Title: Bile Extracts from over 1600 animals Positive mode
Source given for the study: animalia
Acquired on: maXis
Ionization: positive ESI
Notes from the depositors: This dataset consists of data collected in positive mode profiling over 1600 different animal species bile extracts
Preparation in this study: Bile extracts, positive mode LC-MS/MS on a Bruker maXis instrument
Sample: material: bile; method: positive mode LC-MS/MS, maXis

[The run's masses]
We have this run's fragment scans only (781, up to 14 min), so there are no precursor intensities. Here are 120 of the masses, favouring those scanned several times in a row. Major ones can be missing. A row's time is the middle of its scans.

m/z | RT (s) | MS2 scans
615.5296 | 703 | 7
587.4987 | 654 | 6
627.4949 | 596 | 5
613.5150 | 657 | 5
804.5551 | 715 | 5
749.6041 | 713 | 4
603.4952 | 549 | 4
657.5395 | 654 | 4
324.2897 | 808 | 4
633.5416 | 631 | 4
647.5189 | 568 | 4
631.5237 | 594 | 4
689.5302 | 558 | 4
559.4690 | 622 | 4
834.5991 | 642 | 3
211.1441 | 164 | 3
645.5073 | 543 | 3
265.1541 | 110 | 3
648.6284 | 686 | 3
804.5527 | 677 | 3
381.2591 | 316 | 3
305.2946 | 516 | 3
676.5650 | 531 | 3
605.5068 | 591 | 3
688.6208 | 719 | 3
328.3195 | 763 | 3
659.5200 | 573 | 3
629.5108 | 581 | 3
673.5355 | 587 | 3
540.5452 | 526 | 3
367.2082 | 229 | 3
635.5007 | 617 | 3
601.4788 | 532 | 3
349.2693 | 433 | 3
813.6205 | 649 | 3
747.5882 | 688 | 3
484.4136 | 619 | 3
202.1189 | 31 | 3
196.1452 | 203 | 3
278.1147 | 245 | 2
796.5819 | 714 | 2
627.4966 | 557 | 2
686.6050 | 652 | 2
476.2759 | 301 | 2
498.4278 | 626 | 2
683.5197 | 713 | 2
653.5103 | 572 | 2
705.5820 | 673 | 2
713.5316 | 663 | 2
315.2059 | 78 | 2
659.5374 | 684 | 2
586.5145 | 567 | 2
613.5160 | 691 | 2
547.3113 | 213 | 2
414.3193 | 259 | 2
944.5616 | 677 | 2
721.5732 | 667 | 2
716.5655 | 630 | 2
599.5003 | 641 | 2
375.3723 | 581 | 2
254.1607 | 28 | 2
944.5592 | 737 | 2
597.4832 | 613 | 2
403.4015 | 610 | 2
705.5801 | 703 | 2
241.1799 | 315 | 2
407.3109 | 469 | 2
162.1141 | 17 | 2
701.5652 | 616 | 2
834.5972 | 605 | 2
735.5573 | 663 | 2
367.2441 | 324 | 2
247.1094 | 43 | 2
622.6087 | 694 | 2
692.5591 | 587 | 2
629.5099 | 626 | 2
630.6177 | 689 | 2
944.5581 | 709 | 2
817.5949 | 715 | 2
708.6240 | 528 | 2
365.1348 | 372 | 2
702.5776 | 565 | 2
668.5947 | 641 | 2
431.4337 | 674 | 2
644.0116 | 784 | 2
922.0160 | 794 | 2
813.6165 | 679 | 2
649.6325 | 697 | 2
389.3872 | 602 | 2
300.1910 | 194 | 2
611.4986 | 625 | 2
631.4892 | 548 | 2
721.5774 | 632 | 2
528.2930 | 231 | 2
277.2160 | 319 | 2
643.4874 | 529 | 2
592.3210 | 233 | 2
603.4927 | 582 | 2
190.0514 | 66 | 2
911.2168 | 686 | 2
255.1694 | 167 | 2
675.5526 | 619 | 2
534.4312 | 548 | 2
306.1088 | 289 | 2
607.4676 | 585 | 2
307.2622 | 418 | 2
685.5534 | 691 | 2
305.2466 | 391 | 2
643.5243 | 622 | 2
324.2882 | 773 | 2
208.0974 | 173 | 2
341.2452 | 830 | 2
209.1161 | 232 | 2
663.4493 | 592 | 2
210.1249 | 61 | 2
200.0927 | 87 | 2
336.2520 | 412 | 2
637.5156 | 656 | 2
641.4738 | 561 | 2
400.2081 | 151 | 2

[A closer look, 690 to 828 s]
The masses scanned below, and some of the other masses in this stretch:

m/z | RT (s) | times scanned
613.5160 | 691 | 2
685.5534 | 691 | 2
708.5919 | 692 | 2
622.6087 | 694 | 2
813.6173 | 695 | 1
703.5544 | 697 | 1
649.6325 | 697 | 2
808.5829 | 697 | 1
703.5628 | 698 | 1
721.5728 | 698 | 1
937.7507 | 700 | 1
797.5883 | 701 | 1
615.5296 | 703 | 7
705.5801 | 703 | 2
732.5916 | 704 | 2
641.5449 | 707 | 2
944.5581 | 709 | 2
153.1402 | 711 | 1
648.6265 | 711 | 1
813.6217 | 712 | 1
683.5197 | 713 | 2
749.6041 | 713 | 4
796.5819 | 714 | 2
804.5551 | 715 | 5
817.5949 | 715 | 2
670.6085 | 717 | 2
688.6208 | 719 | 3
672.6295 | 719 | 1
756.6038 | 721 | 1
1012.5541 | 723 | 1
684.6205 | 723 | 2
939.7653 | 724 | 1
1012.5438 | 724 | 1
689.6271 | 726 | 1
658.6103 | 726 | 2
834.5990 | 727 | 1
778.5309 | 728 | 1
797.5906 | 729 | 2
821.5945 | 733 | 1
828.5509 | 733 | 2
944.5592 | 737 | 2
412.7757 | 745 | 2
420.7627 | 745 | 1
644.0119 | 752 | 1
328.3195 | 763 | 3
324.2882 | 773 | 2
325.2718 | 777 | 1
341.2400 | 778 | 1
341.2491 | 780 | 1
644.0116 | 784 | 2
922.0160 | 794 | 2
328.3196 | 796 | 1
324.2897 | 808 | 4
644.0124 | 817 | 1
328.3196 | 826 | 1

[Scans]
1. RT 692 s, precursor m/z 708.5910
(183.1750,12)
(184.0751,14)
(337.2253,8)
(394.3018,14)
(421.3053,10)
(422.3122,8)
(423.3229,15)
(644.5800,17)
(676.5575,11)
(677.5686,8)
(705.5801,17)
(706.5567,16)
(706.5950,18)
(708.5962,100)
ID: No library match. No confident formula. Losses from the precursor: CH2O2 + H2O to 644.5800.

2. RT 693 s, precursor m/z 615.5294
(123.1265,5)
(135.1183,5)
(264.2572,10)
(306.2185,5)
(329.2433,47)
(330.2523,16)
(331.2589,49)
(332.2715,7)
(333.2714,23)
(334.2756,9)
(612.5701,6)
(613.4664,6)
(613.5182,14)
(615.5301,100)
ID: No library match. Candidate ion formulas, none certain: C35H71N2O6+ 0.25.

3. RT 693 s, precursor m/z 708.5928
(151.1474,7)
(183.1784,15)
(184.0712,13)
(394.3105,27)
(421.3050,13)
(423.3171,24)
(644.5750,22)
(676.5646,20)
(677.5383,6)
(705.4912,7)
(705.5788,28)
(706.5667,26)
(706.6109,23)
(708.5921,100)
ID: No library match. No confident formula. Losses from the precursor: CH4O to 676.5646, CH2O2 + H2O to 644.5750.

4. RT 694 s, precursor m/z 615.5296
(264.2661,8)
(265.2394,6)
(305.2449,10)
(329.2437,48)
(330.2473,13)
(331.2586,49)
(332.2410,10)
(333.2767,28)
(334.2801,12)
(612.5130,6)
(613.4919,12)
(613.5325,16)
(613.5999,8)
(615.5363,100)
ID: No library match. Candidate ion formulas, none certain: C35H71N2O6+ 0.17.

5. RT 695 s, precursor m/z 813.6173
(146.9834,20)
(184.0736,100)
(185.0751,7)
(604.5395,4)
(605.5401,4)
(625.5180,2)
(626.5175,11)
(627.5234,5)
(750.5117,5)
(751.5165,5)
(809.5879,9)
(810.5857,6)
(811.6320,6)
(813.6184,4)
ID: Ion formula probably C45H86N2O8P+.
Annotated peaks: 813.6184 = C45H86N2O8P+ (precursor); 146.9834 = C4H4O4P+

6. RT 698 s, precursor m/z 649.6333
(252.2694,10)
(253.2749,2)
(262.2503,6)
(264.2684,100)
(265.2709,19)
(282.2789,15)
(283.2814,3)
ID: A weak lead: Cer 42:2;O2, C42H81NO3, [M+H]+. What was isolated is the M+1 isotope of that ion.

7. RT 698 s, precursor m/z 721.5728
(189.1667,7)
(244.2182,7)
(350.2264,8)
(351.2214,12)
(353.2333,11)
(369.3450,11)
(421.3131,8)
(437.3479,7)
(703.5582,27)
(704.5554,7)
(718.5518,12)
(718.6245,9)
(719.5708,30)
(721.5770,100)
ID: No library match. No confident formula. Losses from the precursor: H2O to 703.5582.

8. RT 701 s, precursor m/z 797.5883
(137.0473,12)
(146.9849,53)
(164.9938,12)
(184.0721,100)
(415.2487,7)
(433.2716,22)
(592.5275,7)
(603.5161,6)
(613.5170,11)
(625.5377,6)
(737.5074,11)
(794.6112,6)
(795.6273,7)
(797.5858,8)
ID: Ion formula probably C45H83NO8P+.

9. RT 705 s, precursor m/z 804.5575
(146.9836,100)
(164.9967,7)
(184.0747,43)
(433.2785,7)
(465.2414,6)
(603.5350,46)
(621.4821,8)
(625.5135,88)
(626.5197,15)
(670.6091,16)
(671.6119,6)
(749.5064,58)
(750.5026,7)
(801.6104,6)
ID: Ion formula probably C44H80NNaO8P+. Likely class: Glycerophospholipids.
Annotated peaks: 146.9836 = C4H4O4P+

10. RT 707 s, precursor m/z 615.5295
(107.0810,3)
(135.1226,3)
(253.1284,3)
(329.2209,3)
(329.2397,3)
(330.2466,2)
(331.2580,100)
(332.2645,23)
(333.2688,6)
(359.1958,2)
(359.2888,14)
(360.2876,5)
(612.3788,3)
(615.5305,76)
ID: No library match. Candidate ion formulas, none certain: C35H71N2O6+ 0.29.

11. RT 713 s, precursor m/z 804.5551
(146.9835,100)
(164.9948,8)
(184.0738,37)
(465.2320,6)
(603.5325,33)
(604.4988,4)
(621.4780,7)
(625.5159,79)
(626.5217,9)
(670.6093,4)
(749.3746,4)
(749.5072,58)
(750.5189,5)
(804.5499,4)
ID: Ion formula probably C44H80NNaO8P+. Likely class: Glycerophospholipids.
Annotated peaks: 804.5499 = C44H80NNaO8P+ (precursor); 146.9835 = C4H4O4P+

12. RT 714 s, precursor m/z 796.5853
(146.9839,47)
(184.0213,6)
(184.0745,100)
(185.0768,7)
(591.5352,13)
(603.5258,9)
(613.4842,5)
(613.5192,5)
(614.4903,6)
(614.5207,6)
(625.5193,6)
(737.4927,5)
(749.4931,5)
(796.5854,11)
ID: C45H83NO8P+; most likely C45H82NO8P as [M+H]+. No structure assigned.
Annotated peaks: 796.5854 = C45H83NO8P+ (precursor); 614.5207 = C36H73NO4P+; 613.5192 = C40H69O4+; 591.5352 = C38H71O4+; 146.9839 = C4H4O4P+

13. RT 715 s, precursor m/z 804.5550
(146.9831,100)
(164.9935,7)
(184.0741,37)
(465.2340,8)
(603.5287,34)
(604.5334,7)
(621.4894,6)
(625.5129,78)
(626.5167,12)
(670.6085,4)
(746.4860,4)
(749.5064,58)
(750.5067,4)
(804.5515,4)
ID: A weak lead: PC 38:7, C46H78NO8P, [M+H]+. A better scan would help confirm this.
Annotated peaks: 804.5515 = C46H79NO8P+ (precursor); 750.5067 = C42H73NO8P+; 749.5064 = C43H74O8P+; 164.9935 = C4H6O5P+; 146.9831 = C4H4O4P+

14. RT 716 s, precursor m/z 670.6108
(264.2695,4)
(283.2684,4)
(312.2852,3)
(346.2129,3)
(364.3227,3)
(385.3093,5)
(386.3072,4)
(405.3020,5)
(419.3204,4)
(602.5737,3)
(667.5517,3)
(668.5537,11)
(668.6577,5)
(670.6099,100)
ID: Ion formula C42H81NNaO3+; adduct and structure open. Another ion of the same compound would help confirm this.

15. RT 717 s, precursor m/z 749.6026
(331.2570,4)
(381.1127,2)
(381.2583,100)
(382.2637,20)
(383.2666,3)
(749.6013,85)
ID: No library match. Candidate ion formulas, none certain: C42H86O8P+ 0.64; C44H81N2O7+ 0.12. Top candidate: [M+H]+ of C42H85O8P.

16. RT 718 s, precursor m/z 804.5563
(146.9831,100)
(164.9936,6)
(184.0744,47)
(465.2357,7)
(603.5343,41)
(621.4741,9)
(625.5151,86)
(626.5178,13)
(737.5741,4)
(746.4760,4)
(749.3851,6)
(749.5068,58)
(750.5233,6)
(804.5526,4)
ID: A weak lead: PC 36:4, C44H80NO8P, [M+Na]+. A better scan would help confirm this.
Annotated peaks: 804.5526 = C44H80NNaO8P+ (precursor); 146.9831 = C4H4O4P+

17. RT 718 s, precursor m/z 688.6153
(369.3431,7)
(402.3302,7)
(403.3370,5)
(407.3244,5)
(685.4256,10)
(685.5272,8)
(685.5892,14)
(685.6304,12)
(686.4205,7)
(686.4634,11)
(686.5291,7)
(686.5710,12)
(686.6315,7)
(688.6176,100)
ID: Ion formula probably C42H83NNaO4+. Another ion of the same compound would help confirm this.

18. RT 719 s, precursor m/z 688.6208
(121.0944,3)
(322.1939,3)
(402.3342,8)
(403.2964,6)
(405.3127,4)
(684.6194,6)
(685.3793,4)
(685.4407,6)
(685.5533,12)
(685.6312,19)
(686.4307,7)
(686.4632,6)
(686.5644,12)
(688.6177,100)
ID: Ion formula probably C42H83NNaO4+. Another ion of the same compound would help confirm this.

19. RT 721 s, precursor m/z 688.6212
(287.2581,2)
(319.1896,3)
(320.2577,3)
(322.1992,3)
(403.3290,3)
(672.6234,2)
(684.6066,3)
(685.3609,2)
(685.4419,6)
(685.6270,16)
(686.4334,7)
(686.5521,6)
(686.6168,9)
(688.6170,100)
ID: Ion formula probably C42H83NNaO4+. Another ion of the same compound would help confirm this.

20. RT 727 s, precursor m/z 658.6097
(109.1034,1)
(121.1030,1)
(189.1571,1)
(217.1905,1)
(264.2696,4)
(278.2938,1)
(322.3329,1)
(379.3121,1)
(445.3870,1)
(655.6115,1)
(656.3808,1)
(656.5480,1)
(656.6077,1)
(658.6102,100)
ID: Ion formula C41H81NNaO3+; adduct and structure open. Another ion of the same compound would help confirm this.

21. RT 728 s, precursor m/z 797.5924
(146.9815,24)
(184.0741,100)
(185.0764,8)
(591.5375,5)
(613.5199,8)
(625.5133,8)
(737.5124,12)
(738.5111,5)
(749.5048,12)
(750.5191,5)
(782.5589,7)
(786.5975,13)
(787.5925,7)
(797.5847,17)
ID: Ion formula probably C45H83NO8P+.

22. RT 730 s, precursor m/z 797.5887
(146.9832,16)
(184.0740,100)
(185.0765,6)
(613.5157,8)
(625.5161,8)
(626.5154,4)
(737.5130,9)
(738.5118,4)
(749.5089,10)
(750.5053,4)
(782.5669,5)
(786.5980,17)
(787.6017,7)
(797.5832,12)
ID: Ion formula probably C45H83NO8P+.

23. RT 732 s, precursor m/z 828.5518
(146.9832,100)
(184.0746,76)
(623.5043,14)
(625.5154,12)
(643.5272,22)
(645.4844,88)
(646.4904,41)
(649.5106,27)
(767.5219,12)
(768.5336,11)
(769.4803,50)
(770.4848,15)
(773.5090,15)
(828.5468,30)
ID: A weak lead: PC O-38:7;O, C46H80NO8P, [M+Na]+.
Annotated peaks: 828.5468 = C46H80NNaO8P+ (precursor); 769.4803 = C43H71NaO8P+; 146.9832 = C4H4O4P+

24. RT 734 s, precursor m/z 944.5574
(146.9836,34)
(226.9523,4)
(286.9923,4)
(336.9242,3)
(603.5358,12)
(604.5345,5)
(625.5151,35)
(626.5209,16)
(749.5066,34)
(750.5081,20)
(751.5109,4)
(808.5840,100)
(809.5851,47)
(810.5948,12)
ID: [M+K]+ of C47H88NO13P; a weak lead is CCCCCC=CCC=CCCCCCCCC(=O)OC(COC(=O)CCCCCCCCCCCCCCCCC)COP(=O)(O)OCCNCC1(O)OCC(O)C(O)C1O or something close to it. Another ion of the same compound would help confirm this.

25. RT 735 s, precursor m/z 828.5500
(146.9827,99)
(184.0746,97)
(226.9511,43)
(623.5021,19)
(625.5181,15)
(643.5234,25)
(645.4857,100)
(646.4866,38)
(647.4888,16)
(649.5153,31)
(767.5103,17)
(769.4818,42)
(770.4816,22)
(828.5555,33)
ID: Ion formula C46H80NNaO8P+; adduct and structure open. Likely class: Glycerophospholipids.
Annotated peaks: 828.5555 = C46H80NNaO8P+ (precursor); 769.4818 = C43H71NaO8P+

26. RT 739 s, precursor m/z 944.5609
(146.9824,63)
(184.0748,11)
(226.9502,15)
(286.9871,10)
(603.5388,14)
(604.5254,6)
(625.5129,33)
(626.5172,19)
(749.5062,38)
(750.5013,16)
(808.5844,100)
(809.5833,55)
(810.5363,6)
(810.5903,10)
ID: [M+K]+ of C47H88NO13P; a weak lead is CCCCCC=CCC=CCCCCCCCC(=O)OC(COC(=O)CCCCCCCCCCCCCCCCC)COP(=O)(O)OCCNCC1(O)OCC(O)C(O)C1O or something close to it. Another ion of the same compound would help confirm this.
Annotated peaks: 226.9502 = C6H5KO5P+; 146.9824 = C4H4O4P+

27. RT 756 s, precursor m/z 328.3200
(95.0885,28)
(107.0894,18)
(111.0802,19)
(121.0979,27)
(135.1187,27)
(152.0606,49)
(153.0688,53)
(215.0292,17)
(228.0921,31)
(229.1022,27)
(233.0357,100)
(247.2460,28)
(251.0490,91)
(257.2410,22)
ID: C20H42NO2+; most likely C20H38O2 as [M+NH4]+. No structure assigned. Much of the strong signal is not assigned to this ion.

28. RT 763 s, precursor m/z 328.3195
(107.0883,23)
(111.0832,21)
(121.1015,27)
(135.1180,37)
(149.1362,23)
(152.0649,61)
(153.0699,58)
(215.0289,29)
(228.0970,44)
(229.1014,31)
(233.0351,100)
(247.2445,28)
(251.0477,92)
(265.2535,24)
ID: C20H42NO2+; most likely C20H38O2 as [M+NH4]+. No structure assigned. Much of the strong signal is not assigned to this ion.

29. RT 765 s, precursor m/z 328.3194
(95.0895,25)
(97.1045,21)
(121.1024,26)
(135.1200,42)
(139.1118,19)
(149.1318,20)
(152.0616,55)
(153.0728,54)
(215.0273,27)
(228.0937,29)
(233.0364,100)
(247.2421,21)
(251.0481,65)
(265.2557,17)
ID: C20H42NO2+; most likely C20H38O2 as [M+NH4]+. No structure assigned. Much of the strong signal is not assigned to this ion.

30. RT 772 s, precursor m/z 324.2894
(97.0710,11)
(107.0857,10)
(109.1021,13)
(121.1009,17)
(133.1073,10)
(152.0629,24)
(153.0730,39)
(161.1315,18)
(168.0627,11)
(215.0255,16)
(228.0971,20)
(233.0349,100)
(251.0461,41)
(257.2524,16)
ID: Ion formula probably C20H38NO2+. Much of the strong signal is not assigned to this ion.

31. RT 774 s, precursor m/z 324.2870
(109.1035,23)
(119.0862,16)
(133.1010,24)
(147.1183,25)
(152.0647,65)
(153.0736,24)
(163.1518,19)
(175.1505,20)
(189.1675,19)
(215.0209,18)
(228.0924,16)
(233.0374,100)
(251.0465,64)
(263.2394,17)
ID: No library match. No confident formula. Low-mass fragments fit 119.0862 C9H11+.

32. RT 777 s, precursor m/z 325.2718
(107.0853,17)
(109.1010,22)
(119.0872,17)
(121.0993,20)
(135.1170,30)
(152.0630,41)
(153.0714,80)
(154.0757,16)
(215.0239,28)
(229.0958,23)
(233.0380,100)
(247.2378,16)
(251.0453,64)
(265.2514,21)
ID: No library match. No confident formula. Losses from the precursor: C2H4O2 to 265.2514. Low-mass fragments fit 135.1170 C10H15+, 109.1010 C8H13+.

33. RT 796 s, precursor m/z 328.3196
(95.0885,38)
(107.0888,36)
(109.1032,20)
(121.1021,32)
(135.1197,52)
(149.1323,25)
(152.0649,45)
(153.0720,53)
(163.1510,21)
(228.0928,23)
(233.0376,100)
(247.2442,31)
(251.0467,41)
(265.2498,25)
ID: C20H42NO2+; most likely C20H38O2 as [M+NH4]+. No structure assigned. Much of the strong signal is not assigned to this ion.

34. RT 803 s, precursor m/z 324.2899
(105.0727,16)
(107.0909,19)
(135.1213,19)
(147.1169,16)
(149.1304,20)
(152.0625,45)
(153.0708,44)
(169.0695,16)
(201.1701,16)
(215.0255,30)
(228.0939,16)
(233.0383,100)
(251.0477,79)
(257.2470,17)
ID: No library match. No confident formula.

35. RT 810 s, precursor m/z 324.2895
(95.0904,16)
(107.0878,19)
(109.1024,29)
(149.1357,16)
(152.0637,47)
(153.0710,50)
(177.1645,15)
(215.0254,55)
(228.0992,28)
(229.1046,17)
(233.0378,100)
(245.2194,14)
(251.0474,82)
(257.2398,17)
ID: Ion formula probably C20H38NO2+. Much of the strong signal is not assigned to this ion.

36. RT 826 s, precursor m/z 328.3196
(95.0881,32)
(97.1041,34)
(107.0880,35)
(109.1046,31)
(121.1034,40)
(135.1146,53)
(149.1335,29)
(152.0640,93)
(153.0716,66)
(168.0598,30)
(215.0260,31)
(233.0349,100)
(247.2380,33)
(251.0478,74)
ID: C20H42NO2+; most likely C20H38O2 as [M+NH4]+. No structure assigned. Much of the strong signal is not assigned to this ion.

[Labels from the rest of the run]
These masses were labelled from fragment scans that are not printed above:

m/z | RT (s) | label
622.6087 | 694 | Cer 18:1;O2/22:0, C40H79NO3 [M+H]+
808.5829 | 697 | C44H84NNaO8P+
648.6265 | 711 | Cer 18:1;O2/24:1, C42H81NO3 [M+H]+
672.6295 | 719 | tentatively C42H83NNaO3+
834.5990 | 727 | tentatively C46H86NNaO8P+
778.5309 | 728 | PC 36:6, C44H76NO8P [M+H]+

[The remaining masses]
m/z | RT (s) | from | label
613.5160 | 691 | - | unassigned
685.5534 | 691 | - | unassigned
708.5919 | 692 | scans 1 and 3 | unassigned
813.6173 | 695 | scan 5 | tentatively C45H86N2O8P+
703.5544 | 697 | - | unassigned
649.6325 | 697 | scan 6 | perhaps an isotope peak of C42H82NO3+
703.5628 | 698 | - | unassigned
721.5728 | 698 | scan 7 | unassigned
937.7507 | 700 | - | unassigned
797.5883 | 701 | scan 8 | perhaps an isotope peak of C45H83NO8P+
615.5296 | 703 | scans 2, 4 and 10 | unassigned
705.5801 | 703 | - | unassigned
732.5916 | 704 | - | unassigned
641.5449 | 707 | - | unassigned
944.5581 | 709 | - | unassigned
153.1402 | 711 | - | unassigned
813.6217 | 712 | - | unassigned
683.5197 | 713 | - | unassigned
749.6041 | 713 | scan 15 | unassigned
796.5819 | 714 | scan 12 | probably C45H82NO8P [M+H]+
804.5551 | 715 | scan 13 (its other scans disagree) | tentatively PC 38:7, C46H78NO8P [M+H]+
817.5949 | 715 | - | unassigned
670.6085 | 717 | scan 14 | probably C42H81NNaO3+
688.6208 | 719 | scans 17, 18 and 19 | tentatively C42H83NNaO4+
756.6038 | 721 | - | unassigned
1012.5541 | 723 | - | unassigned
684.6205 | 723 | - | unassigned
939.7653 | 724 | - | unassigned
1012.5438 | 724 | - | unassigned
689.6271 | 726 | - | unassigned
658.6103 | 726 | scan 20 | probably C41H81NNaO3+
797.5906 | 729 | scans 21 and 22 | perhaps an isotope peak of C45H83NO8P+
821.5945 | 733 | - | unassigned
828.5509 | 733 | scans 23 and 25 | tentatively PC O-38:7;O, C46H80NO8P [M+Na]+
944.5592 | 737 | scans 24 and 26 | tentatively CCCCCC=CCC=CCCCCCCCC(=O)OC(COC(=O)CCCCCCCCCCCCCCCCC)COP(=O)(O)OCCNCC1(O)OCC(O)C(O)C1O or an isomer, C47H88NO13P [M+K]+
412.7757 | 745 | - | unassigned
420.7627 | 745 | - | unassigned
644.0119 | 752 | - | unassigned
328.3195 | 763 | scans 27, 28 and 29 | probably C20H38O2 [M+NH4]+ (the spectrum may be mixed)
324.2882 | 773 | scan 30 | tentatively C20H38NO2+ (the spectrum may be mixed)
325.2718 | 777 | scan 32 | unassigned
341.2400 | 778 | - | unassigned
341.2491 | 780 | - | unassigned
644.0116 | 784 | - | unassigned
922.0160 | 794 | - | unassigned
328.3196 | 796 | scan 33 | probably C20H38O2 [M+NH4]+ (the spectrum may be mixed)
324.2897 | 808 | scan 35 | tentatively C20H38NO2+ (the spectrum may be mixed)
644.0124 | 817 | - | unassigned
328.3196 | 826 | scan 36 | probably C20H38O2 [M+NH4]+ (the spectrum may be mixed)